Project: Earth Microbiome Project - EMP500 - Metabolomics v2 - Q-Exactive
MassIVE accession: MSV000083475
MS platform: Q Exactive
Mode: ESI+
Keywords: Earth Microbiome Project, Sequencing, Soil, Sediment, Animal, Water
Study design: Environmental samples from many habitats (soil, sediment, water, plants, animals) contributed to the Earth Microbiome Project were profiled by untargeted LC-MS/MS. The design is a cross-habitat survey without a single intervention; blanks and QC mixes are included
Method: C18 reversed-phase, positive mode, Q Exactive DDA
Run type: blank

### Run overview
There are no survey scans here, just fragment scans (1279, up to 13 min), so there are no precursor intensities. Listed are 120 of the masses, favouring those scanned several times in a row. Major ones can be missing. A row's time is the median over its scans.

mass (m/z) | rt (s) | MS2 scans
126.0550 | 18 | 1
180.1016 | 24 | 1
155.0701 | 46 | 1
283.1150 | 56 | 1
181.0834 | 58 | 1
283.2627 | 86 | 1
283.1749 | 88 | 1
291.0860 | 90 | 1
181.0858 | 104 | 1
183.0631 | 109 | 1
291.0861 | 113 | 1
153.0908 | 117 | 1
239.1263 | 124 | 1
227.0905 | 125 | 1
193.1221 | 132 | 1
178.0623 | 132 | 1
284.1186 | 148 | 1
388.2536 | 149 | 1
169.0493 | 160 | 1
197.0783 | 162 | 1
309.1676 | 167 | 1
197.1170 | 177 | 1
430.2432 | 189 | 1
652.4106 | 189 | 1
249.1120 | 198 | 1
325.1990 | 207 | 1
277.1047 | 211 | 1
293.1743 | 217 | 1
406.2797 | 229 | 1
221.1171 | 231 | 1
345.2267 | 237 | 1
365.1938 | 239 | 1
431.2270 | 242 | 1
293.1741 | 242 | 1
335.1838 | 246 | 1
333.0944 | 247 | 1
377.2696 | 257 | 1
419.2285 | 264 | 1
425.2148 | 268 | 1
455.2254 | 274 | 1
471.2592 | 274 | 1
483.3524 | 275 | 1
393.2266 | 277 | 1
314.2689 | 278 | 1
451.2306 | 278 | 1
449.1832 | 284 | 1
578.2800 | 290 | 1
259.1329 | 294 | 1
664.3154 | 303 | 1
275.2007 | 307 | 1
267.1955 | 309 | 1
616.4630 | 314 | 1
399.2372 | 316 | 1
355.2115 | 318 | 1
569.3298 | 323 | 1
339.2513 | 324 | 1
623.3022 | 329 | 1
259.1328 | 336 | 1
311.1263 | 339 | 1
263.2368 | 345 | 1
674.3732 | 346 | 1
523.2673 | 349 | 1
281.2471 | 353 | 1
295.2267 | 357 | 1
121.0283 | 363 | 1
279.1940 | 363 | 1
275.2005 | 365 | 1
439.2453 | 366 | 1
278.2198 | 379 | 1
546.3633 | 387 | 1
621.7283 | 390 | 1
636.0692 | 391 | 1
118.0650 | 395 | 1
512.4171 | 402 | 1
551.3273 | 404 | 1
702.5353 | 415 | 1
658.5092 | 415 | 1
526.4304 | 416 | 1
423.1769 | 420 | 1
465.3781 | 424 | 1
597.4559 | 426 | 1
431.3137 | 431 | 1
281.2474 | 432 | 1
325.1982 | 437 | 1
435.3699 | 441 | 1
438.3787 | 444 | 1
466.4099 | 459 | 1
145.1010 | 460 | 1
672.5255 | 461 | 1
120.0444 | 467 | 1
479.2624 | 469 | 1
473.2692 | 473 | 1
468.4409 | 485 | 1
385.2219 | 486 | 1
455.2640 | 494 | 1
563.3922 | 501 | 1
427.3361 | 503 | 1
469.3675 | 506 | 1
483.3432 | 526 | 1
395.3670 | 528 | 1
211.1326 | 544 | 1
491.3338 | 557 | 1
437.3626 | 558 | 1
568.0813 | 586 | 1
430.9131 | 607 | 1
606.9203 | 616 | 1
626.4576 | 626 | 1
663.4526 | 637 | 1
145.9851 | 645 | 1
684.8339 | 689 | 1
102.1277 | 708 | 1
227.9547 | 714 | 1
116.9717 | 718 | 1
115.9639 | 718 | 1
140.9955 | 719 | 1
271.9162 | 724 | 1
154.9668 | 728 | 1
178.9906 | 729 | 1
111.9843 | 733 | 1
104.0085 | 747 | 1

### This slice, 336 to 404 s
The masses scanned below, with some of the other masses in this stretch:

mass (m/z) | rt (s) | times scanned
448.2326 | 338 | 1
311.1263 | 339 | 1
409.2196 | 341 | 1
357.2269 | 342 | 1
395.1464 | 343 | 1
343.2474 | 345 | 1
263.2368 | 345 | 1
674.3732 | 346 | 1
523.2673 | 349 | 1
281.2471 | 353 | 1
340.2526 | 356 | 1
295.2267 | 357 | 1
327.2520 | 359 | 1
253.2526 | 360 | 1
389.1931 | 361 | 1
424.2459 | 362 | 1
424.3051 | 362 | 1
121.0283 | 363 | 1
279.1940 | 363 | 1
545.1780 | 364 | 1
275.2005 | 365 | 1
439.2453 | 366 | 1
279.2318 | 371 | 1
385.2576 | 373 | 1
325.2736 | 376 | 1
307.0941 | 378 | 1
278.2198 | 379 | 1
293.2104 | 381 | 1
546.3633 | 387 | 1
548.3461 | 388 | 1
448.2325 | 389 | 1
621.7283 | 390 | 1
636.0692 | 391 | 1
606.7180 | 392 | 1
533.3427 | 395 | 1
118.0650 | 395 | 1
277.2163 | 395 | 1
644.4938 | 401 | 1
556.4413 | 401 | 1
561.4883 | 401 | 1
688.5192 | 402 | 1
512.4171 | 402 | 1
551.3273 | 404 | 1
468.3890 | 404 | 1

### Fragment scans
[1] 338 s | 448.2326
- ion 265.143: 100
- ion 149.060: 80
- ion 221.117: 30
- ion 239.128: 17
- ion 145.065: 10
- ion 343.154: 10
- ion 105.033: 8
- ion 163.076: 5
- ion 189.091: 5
Ion C24H34NO7+, likely [M+NH4]+ of C24H30O7; structure open. Confidence 0.97.
Peak formulas, by exact mass:
  105.033 C7H5O+
  145.065 C10H9O+
  149.060 C9H9O2+
  163.076 C10H11O2+
  189.091 C12H13O2+
  221.117 C13H17O3+
  239.128 C13H19O4+
  265.143 C15H21O4+
  343.154 C20H23O5+

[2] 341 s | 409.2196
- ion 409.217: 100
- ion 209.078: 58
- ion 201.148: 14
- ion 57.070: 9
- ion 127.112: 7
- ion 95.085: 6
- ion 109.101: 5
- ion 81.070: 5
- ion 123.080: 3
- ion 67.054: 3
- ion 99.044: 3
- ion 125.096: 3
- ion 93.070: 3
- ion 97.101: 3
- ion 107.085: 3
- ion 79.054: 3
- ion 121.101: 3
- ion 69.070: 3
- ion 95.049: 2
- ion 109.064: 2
Fragments with one fitting formula: 127.112 C8H15O+, 123.080 C8H11O+, 109.101 C8H13+, 95.085 C7H11+, 81.070 C6H9+, 67.054 C5H7+, 57.070 C4H9+. Candidate ion formulas, none certain: C20H34NaO7+ 0.27. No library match.

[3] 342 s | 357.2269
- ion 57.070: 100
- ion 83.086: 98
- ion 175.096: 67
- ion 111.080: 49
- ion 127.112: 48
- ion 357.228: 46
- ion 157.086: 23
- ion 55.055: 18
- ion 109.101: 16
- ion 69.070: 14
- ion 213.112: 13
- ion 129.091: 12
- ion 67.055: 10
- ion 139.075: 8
Ion formula probably C19H33O6+. Confidence 0.69.
Peak formulas, by exact mass:
  55.055 C4H7+
  57.070 C4H9+
  67.055 C5H7+
  69.070 C5H9+
  83.086 C6H11+
  109.101 C8H13+
  111.080 C7H11O+
  127.112 C8H15O+
  129.091 C7H13O2+
  139.075 C8H11O2+
  157.086 C8H13O3+
  175.096 C8H15O4+
  213.112 C11H17O4+
  357.228 C19H33O6+ (precursor)

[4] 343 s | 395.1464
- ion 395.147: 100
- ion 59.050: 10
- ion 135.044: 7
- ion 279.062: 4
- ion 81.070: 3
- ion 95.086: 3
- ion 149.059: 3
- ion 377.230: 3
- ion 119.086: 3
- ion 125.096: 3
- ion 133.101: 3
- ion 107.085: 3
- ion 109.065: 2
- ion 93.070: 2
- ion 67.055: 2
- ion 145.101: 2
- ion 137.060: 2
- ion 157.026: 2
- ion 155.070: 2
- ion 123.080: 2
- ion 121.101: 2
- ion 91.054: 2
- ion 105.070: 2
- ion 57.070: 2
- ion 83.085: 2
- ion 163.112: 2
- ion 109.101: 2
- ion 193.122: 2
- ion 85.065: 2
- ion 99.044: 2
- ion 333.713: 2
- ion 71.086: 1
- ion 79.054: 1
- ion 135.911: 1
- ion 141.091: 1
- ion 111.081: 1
Ion formula probably C21H24NaO6+. Confidence 0.68.
Peak formulas, by exact mass:
  57.070 C4H9+
  59.050 C3H7O+
  67.055 C5H7+
  71.086 C5H11+
  79.054 C6H7+
  81.070 C6H9+
  83.085 C6H11+
  85.065 C5H9O+
  91.054 C7H7+
  93.070 C7H9+
  95.086 C7H11+
  99.044 C5H7O2+
  105.070 C8H9+
  107.085 C8H11+
  109.065 C7H9O+
  109.101 C8H13+
  111.081 C7H11O+
  119.086 C9H11+
  121.101 C9H13+
  123.080 C8H11O+
  125.096 C8H13O+
  133.101 C10H13+
  135.044 C8H7O2+
  137.060 C8H9O2+
  141.091 C8H13O2+
  145.101 C11H13+
  149.059 C9H9O2+
  155.070 C8H11O3+
  157.026 C8H6NaO2+
  163.112 C11H15O+
  193.122 C12H17O2+
  279.062 C15H12NaO4+
  395.147 C21H24NaO6+ (precursor)

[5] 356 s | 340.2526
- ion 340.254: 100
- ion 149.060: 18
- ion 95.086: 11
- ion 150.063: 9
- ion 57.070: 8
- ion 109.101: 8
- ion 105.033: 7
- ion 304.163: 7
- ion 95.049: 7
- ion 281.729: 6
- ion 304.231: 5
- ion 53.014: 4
Precursor loses 2 H2O to 304.231. Fragments with one fitting formula: 109.101 C8H13+, 95.086 C7H11+, 95.049 C6H7O+, 57.070 C4H9+, 53.014 C2HN2+. Formula: undetermined. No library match.

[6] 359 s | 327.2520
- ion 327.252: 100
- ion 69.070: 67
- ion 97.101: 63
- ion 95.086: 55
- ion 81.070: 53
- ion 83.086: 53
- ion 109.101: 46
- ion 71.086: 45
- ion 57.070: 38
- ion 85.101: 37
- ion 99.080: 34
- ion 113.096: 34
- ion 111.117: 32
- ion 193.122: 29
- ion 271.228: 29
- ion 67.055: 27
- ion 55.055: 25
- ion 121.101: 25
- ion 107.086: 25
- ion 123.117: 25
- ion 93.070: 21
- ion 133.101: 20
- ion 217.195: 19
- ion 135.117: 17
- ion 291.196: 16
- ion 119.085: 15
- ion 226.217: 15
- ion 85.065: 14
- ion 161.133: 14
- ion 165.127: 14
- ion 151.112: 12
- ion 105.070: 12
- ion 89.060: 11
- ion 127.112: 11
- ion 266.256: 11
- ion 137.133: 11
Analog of FA 18:1; mass difference +43.9898, +CO2. Ion C19H35O4+, neutral C19H34O4. Treat the relationship as a lead only.
Peak formulas, by exact mass:
  55.055 C4H7+
  57.070 C4H9+
  67.055 C5H7+
  69.070 C5H9+
  71.086 C5H11+
  81.070 C6H9+
  83.086 C6H11+
  85.065 C5H9O+
  85.101 C6H13+
  93.070 C7H9+
  95.086 C7H11+
  97.101 C7H13+
  99.080 C6H11O+
  107.086 C8H11+
  109.101 C8H13+
  111.117 C8H15+
  113.096 C7H13O+
  119.085 C9H11+
  121.101 C9H13+
  123.117 C9H15+
  133.101 C10H13+
  135.117 C10H15+
  137.133 C10H17+
  327.252 C19H35O4+ (precursor)

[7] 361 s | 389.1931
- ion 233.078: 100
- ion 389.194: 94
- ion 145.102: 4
Ion C20H30NaO6+, likely [M+Na]+ of C20H30O6; structure open. Confidence 0.93.
Peak formulas, by exact mass:
  145.102 C11H13+
  233.078 C11H14NaO4+
  389.194 C20H30NaO6+ (precursor)

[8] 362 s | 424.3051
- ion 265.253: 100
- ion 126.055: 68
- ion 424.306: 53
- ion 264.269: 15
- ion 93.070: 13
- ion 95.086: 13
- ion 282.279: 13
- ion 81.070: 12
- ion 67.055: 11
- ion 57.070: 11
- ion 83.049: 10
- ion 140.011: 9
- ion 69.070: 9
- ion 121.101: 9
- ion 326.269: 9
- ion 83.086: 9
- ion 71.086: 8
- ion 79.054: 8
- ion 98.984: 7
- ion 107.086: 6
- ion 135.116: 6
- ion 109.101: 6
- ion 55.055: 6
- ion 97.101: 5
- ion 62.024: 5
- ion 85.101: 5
Formula only (level 4): ion C24H42NO5+; adduct uncertain.
Peak formulas, by exact mass:
  55.055 C4H7+
  57.070 C4H9+
  67.055 C5H7+
  69.070 C5H9+
  71.086 C5H11+
  79.054 C6H7+
  81.070 C6H9+
  83.049 C5H7O+
  83.086 C6H11+
  85.101 C6H13+
  93.070 C7H9+
  95.086 C7H11+
  97.101 C7H13+
  107.086 C8H11+
  109.101 C8H13+
  121.101 C9H13+
  135.116 C10H15+
  264.269 C18H34N+
  265.253 C18H33O+
  282.279 C18H36NO+
  326.269 C19H36NO3+
  424.306 C24H42NO5+ (precursor)

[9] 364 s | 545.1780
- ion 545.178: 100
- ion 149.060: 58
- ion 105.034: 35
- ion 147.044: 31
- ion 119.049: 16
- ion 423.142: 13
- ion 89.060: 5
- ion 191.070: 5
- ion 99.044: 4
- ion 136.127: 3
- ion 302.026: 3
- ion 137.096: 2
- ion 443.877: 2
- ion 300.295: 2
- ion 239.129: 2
Candidate ion formulas, none certain: C29H30NaO9+ 0.52; C24H34O12P+ 0.35; C26H34KO10+ 0.09. Top candidate: [M+Na]+ of C29H30O9. If C29H30NaO9+: assigned ions: 423.142 C22H24NaO7+, 191.070 C11H11O3+, 149.060 C9H9O2+, 147.044 C9H7O2+, 137.096 C9H13O+, 119.049 C8H7O+, 105.034 C7H5O+, 99.044 C5H7O2+, 89.060 C4H9O2+. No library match.

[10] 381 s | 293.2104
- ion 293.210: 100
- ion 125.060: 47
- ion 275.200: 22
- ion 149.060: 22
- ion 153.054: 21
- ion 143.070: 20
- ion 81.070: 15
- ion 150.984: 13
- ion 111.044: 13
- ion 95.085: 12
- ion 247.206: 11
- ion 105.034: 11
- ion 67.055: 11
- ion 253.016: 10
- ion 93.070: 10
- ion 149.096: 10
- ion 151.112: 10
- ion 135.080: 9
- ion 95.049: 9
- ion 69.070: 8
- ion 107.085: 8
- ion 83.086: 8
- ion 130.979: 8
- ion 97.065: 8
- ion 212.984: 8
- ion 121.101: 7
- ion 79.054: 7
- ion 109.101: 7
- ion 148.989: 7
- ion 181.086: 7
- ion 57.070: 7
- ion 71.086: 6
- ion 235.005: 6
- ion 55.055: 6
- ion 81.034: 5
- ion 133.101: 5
Composition C18H29O3+; not identified further. Confidence 0.96.
Peak formulas, by exact mass:
  55.055 C4H7+
  57.070 C4H9+
  67.055 C5H7+
  69.070 C5H9+
  71.086 C5H11+
  79.054 C6H7+
  81.034 C5H5O+
  81.070 C6H9+
  83.086 C6H11+
  93.070 C7H9+
  95.049 C6H7O+
  95.085 C7H11+
  97.065 C6H9O+
  105.034 C7H5O+
  107.085 C8H11+
  109.101 C8H13+
  111.044 C6H7O2+
  121.101 C9H13+
  125.060 C7H9O2+
  133.101 C10H13+
  135.080 C9H11O+
  143.070 C7H11O3+
  149.060 C9H9O2+
  149.096 C10H13O+
  151.112 C10H15O+
  153.054 C8H9O3+
  181.086 C10H13O3+
  247.206 C17H27O+
  275.200 C18H27O2+
  293.210 C18H29O3+ (precursor)

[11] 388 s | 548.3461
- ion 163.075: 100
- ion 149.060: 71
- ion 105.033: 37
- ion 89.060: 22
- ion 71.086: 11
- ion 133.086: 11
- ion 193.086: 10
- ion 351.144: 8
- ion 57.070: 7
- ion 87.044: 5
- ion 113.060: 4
Fragments with one fitting formula: 133.086 C6H13O3+, 89.060 C4H9O2+, 71.086 C5H11+, 57.070 C4H9+. Formula: undetermined. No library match.

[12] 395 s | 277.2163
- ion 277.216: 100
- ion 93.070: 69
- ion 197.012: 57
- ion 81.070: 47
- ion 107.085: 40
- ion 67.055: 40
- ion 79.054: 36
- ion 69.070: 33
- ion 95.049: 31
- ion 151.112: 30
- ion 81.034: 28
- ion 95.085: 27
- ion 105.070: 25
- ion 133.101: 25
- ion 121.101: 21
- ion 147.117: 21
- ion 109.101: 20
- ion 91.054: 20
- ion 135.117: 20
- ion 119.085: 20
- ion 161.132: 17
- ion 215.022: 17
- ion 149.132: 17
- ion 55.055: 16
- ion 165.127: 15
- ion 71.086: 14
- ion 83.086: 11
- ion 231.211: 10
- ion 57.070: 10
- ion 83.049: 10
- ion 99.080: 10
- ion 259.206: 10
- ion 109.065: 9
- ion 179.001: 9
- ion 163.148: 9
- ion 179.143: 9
Composition C18H29O2+; not identified further. Confidence 1.00.
Peak formulas, by exact mass:
  55.055 C4H7+
  57.070 C4H9+
  67.055 C5H7+
  69.070 C5H9+
  71.086 C5H11+
  79.054 C6H7+
  81.034 C5H5O+
  81.070 C6H9+
  83.049 C5H7O+
  83.086 C6H11+
  91.054 C7H7+
  93.070 C7H9+
  95.049 C6H7O+
  95.085 C7H11+
  99.080 C6H11O+
  105.070 C8H9+
  107.085 C8H11+
  109.065 C7H9O+
  109.101 C8H13+
  119.085 C9H11+
  121.101 C9H13+
  133.101 C10H13+
  135.117 C10H15+
  147.117 C11H15+
  149.132 C11H17+
  151.112 C10H15O+
  161.132 C12H17+
  163.148 C12H19+
  165.127 C11H17O+
  179.143 C12H19O+
  231.211 C17H27+
  259.206 C18H27O+
  277.216 C18H29O2+ (precursor)

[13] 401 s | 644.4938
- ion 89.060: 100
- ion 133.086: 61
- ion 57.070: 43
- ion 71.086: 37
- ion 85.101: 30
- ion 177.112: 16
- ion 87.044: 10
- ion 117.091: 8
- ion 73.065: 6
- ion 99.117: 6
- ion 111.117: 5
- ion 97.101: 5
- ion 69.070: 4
[M+NH4]+ of C32H66O11; a weak lead is CCCCCCCCCCCCOCCOCCOCCOCCOCCOCCOCCOCCOCCOCCO or something close to it. Confidence 0.54.
Peak formulas, by exact mass:
  57.070 C4H9+
  69.070 C5H9+
  71.086 C5H11+
  73.065 C4H9O+
  85.101 C6H13+
  87.044 C4H7O2+
  89.060 C4H9O2+
  97.101 C7H13+
  99.117 C7H15+
  111.117 C8H15+
  117.091 C6H13O2+
  133.086 C6H13O3+
  177.112 C8H17O4+

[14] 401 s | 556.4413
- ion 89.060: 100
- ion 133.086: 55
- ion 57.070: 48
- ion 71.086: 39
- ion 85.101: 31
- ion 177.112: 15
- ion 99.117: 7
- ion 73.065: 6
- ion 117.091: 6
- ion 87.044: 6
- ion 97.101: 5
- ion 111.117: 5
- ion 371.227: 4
Likely Octaethylene glycol monododecyl ether, CCCCCCCCCCCCOCCOCCOCCOCCOCCOCCOCCOCCO or a close isomer (C28H58O9, [M+NH4]+). Confidence 0.74. Likely class: Organooxygen compounds.
Peak formulas, by exact mass:
  57.070 C4H9+
  71.086 C5H11+
  73.065 C4H9O+
  85.101 C6H13+
  87.044 C4H7O2+
  89.060 C4H9O2+
  97.101 C7H13+
  99.117 C7H15+
  111.117 C8H15+
  117.091 C6H13O2+
  133.086 C6H13O3+
  177.112 C8H17O4+
  371.227 C16H35O9+

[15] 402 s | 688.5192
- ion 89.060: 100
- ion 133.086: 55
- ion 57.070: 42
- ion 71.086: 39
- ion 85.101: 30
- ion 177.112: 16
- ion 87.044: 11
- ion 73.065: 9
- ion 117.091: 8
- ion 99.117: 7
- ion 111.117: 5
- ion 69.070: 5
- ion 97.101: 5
[M+NH4]+ of C34H70O12; a weak lead is CCCCCCCCCCCCOCCOCCOCCOCCOCCOCCOCCOCCOCCOCCOCCO or something close to it. Confidence 0.57. Likely class: Organooxygen compounds.
Peak formulas, by exact mass:
  57.070 C4H9+
  69.070 C5H9+
  71.086 C5H11+
  73.065 C4H9O+
  85.101 C6H13+
  87.044 C4H7O2+
  89.060 C4H9O2+
  97.101 C7H13+
  99.117 C7H15+
  111.117 C8H15+
  117.091 C6H13O2+
  133.086 C6H13O3+
  177.112 C8H17O4+

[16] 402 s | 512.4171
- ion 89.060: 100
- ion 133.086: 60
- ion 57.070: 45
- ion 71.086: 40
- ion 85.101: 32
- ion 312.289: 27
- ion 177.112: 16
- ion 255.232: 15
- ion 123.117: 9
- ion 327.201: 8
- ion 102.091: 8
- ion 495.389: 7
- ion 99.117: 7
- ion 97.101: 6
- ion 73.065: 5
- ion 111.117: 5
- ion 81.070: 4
[M+NH4]+ of C26H54O8; a weak lead is Dodecylheptaglycol, CCCCCCCCCCCCOCCOCCOCCOCCOCCOCCOCCO or something close to it. Confidence 0.53. Likely class: Organooxygen compounds.
Peak formulas, by exact mass:
  57.070 C4H9+
  71.086 C5H11+
  73.065 C4H9O+
  81.070 C6H9+
  85.101 C6H13+
  89.060 C4H9O2+
  97.101 C7H13+
  99.117 C7H15+
  111.117 C8H15+
  123.117 C9H15+
  133.086 C6H13O3+
  177.112 C8H17O4+
  255.232 C16H31O2+
  327.201 C14H31O8+
  495.389 C26H55O8+

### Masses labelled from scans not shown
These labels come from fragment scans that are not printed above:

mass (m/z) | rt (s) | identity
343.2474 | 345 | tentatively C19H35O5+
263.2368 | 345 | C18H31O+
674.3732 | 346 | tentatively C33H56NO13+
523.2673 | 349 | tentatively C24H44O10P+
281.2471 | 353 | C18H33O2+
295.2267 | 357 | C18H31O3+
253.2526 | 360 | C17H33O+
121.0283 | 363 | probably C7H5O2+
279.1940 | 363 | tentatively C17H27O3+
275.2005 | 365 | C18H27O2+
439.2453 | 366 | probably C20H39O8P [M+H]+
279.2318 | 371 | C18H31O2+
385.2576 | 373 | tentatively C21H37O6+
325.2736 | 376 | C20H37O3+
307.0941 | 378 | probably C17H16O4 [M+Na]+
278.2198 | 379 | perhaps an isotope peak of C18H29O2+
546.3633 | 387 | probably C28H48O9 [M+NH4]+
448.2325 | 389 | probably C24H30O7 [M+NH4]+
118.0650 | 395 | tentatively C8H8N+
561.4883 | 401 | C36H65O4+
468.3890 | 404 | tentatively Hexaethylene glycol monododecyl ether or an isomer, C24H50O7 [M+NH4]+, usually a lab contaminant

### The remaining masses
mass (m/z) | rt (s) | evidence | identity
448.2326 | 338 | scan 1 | probably C24H30O7 [M+NH4]+
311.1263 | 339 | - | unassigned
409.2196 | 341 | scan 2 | unassigned
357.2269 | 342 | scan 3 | tentatively C19H33O6+
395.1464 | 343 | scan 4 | tentatively C21H24NaO6+
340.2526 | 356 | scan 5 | unassigned
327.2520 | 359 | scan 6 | C19H35O4+
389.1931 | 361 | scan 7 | probably C20H30O6 [M+Na]+
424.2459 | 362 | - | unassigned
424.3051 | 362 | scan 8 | C24H42NO5+
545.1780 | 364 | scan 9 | unassigned
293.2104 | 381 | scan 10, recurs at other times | C18H29O3+ (perhaps background, or a peak's tail)
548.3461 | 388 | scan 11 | unassigned
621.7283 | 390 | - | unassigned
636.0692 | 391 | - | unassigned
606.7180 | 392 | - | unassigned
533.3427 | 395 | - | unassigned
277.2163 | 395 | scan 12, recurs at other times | C18H29O2+ (perhaps background, or a peak's tail)
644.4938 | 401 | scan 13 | tentatively CCCCCCCCCCCCOCCOCCOCCOCCOCCOCCOCCOCCOCCOCCO or an isomer, C32H66O11 [M+NH4]+, usually a lab contaminant
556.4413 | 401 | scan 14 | likely Octaethylene glycol monododecyl ether or an isomer, C28H58O9 [M+NH4]+, usually a lab contaminant
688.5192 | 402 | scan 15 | tentatively CCCCCCCCCCCCOCCOCCOCCOCCOCCOCCOCCOCCOCCOCCOCCO or an isomer, C34H70O12 [M+NH4]+, usually a lab contaminant
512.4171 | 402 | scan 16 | tentatively Dodecylheptaglycol or an isomer, C26H54O8 [M+NH4]+, usually a lab contaminant
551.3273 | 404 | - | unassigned